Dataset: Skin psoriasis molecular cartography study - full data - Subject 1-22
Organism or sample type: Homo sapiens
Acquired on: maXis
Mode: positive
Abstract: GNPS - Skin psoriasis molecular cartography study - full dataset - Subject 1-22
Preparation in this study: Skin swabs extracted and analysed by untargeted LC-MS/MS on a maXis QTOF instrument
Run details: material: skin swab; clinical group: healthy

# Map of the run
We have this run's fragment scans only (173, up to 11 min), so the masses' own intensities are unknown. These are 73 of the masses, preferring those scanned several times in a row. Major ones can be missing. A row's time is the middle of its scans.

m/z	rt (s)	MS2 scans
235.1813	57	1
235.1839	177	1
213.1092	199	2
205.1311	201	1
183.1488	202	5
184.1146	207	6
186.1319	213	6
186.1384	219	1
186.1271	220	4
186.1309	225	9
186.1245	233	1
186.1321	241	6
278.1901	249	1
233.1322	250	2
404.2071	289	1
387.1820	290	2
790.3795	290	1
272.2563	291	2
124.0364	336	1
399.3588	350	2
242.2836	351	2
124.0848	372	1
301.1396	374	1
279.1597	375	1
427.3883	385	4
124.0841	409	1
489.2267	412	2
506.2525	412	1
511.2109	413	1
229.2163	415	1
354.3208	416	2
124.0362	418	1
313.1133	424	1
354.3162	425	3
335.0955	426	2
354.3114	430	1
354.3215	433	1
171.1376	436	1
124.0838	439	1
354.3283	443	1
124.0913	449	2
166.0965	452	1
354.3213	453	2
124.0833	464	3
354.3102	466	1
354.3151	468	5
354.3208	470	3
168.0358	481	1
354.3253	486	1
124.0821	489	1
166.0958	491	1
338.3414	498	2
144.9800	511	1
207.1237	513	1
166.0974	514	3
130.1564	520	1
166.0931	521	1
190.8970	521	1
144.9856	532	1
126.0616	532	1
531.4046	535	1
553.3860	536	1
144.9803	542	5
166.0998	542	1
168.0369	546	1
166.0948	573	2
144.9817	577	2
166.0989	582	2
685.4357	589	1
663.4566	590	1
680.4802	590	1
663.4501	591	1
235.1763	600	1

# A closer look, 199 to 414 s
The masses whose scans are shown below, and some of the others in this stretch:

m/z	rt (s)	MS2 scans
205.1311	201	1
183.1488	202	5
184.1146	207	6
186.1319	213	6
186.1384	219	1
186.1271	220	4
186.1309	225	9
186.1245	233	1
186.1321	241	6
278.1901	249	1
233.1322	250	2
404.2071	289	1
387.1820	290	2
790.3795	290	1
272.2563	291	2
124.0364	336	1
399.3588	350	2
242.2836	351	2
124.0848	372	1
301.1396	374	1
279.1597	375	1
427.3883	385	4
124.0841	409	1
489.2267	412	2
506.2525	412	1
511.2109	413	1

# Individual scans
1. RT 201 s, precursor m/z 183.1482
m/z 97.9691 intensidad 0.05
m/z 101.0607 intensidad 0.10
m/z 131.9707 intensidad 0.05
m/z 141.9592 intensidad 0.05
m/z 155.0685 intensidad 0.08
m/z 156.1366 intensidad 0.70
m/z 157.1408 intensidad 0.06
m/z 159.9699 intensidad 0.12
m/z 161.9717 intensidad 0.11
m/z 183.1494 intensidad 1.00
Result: Ion formula C10H19N2O+; adduct and structure open. This scan alone may not settle the call.

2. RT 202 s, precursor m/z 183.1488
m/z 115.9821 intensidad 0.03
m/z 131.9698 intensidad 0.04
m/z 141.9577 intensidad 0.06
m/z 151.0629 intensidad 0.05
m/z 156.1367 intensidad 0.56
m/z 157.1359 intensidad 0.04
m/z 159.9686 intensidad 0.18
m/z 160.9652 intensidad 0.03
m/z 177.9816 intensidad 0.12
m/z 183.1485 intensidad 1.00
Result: Ion formula C10H19N2O+; adduct and structure open. This scan alone may not settle the call.

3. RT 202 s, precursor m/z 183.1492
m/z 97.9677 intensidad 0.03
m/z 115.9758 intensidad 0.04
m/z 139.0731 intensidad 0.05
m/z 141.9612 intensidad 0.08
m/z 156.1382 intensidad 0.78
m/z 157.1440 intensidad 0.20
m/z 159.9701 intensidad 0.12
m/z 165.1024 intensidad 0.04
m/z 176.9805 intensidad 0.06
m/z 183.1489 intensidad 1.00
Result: Likely formula C10H18N2O ([M+H]+, ion C10H19N2O+). This scan alone may not settle the call.
Peak assignments: 183.1489 = C10H19N2O+ precursor; 156.1382 = C9H18NO+ (loss of HCN)

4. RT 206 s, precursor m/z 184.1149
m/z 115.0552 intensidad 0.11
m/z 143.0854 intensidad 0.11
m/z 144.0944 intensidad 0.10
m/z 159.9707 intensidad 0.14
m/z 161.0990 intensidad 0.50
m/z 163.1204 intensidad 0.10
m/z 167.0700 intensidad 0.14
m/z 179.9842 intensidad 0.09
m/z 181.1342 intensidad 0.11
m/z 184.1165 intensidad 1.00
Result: Low-mass fragments fit 115.0552 C9H7+.

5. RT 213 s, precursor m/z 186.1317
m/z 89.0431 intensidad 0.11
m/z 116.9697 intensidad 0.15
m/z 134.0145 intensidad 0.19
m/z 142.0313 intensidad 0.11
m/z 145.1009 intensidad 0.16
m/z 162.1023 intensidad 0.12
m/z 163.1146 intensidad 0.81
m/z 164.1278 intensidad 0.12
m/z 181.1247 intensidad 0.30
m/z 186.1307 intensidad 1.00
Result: Unknown.

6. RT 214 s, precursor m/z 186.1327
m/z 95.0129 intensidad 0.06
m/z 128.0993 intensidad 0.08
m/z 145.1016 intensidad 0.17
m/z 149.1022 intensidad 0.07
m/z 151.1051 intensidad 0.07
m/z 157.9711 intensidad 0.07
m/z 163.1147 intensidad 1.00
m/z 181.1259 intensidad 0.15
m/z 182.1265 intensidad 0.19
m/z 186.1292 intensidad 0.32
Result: Unassigned.

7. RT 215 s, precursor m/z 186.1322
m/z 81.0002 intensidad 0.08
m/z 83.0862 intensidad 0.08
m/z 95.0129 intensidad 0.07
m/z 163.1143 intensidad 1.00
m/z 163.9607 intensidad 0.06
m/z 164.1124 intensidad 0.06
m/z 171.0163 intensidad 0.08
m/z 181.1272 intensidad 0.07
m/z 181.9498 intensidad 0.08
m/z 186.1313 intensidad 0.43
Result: Low-mass fragments fit 83.0862 C6H11+.

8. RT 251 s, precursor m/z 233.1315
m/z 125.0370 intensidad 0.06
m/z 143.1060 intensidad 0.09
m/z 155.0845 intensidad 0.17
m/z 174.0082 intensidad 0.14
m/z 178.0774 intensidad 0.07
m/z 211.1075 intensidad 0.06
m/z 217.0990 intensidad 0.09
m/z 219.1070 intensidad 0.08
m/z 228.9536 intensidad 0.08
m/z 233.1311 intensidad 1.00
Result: Best ion formula, uncertain: C18H17+.

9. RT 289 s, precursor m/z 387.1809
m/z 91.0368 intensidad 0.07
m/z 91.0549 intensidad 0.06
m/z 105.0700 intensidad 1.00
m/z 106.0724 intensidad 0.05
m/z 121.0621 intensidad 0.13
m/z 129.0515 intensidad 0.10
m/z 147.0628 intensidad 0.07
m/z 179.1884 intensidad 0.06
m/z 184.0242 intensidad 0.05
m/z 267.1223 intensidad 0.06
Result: Likely formula C22H26O6 ([M+H]+, ion C22H27O6+). This scan alone may not settle the call.
Peak assignments: 267.1223 = C14H19O5+ (loss of C8H8O); 105.0700 = C8H9+; 91.0549 = C7H7+
Possible structures for C22H26O6 [M+H]+ (probability): Cc1ccc(C2OC3COC(c4ccc(C)cc4)OC3C(C(O)CO)O2)cc1, p=0.42; Cc1ccccc1C1OC2COC(c3ccccc3C)OC2C(C(O)CO)O1, p=0.06; Cc1ccc(C2OCC(C3OC(c4ccc(C)cc4)OC3C(O)CO)O2)cc1, p=0.03; Cc1ccc(C2OCC(C(O)C(O)C3COC(c4ccc(C)cc4)O3)O2)cc1, p=0.03; not listed, p=0.46

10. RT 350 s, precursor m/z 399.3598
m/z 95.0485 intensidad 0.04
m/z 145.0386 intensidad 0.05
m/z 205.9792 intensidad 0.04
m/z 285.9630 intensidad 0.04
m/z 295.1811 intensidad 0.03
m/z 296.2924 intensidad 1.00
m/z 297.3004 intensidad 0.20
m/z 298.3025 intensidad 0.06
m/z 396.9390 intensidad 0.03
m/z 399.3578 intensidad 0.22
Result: [M+H]+ of C23H46N2O3; probably pendecamaine, CCCCCCCCCCCCCCCC(=O)NCCC[N+](C)(C)CC(=O)[O-] or a near isomer.
Peak assignments: 399.3578 = C23H47N2O3+ precursor; 296.2924 = C19H38NO+ (loss of C4H9NO2); 95.0485 = C6H7O+

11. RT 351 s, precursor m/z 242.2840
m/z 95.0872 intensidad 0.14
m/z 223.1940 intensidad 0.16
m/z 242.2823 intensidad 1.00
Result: Best ion formula, uncertain: C16H36N+. This scan alone may not settle the call.

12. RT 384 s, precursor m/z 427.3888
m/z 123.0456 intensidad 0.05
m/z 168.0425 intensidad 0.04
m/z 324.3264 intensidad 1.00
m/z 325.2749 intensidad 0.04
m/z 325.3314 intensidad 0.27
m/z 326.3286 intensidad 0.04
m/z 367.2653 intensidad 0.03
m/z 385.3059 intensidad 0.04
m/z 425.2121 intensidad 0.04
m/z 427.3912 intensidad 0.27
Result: [M+H]+ of C25H50N2O3; a weak lead is carboxymethyl-dimethyl-[3-(octadecanoylamino)propyl]azanium, CCCCCCCCCCCCCCCCCC(=O)NCCC[N+](C)(C)CC(=O)[O-] or something close to it.
Peak assignments: 427.3912 = C25H51N2O3+ precursor; 325.2749 = C20H37O3+ (loss of C5H14N2); 324.3264 = C21H42NO+ (loss of C4H9NO2)

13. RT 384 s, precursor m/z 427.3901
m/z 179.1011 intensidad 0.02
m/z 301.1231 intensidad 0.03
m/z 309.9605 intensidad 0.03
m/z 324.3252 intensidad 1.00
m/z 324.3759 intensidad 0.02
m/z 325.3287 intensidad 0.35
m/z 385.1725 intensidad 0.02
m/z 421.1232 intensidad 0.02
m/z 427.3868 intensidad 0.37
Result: [M+H]+ of C25H50N2O3; a weak lead is carboxymethyl-dimethyl-[3-(octadecanoylamino)propyl]azanium, CCCCCCCCCCCCCCCCCC(=O)NCCC[N+](C)(C)CC(=O)[O-] or something close to it.
Peak assignments: 427.3868 = C25H51N2O3+ precursor; 324.3252 = C21H42NO+ (loss of C4H9NO2)

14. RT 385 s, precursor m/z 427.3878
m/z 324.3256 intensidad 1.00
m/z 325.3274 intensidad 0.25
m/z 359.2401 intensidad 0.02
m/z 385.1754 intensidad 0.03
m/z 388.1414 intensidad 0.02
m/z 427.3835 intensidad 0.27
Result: [M+H]+ of C25H50N2O3; a weak lead is carboxymethyl-dimethyl-[3-(octadecanoylamino)propyl]azanium, CCCCCCCCCCCCCCCCCC(=O)NCCC[N+](C)(C)CC(=O)[O-] or something close to it. This scan alone may not settle the call.
Peak assignments: 324.3256 = C21H42NO+ (loss of C4H9NO2)

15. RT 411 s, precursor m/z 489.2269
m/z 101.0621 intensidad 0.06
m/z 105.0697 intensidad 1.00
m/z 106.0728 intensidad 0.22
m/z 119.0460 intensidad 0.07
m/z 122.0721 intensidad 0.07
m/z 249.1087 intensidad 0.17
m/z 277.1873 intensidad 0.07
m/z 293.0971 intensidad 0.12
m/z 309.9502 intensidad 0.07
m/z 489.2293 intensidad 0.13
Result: Best ion formula, uncertain: C30H33O6+. Another ion of the same compound would help confirm this.
Peak assignments: 489.2293 = C30H33O6+ precursor; 105.0697 = C8H9+

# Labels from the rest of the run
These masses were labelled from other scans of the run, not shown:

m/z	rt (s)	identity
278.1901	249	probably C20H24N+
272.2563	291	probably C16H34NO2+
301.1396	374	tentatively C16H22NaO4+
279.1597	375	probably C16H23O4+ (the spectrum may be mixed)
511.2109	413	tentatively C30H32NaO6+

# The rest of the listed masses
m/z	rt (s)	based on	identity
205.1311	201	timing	probably [M+Na]+ of the molecule that gives 183.1488 (C10H18N2O)
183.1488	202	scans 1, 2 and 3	probably C10H18N2O [M+H]+
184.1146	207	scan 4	unknown
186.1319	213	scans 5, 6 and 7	unknown
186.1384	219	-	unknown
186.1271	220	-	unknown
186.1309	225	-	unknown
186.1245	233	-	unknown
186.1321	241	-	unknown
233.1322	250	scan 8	tentatively C18H17+
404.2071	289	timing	probably [M+NH4]+ of the molecule that gives 387.1820 (C22H26O6)
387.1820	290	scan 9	probably C22H26O6 [M+H]+
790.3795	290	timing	probably [2M+NH4]+ of the molecule that gives 387.1820 (C22H26O6)
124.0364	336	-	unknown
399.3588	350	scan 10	likely pendecamaine or an isomer, C23H46N2O3 [M+H]+, usually a lab contaminant
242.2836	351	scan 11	tentatively C16H36N+
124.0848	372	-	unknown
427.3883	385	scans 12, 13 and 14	tentatively carboxymethyl-dimethyl-[3-(octadecanoylamino)propyl]azanium or an isomer, C25H50N2O3 [M+H]+, usually a lab contaminant
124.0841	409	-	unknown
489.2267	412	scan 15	tentatively C30H33O6+
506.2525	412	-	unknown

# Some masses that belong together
- At 202 s, 2 masses probably come from one molecule, C10H18N2O: 183.1488 [M+H]+ and 205.1311 [M+Na]+.
- At 290 s, 3 masses probably come from one molecule, C22H26O6: 387.1820 [M+H]+, 404.2071 [M+NH4]+ and 790.3795 [2M+NH4]+.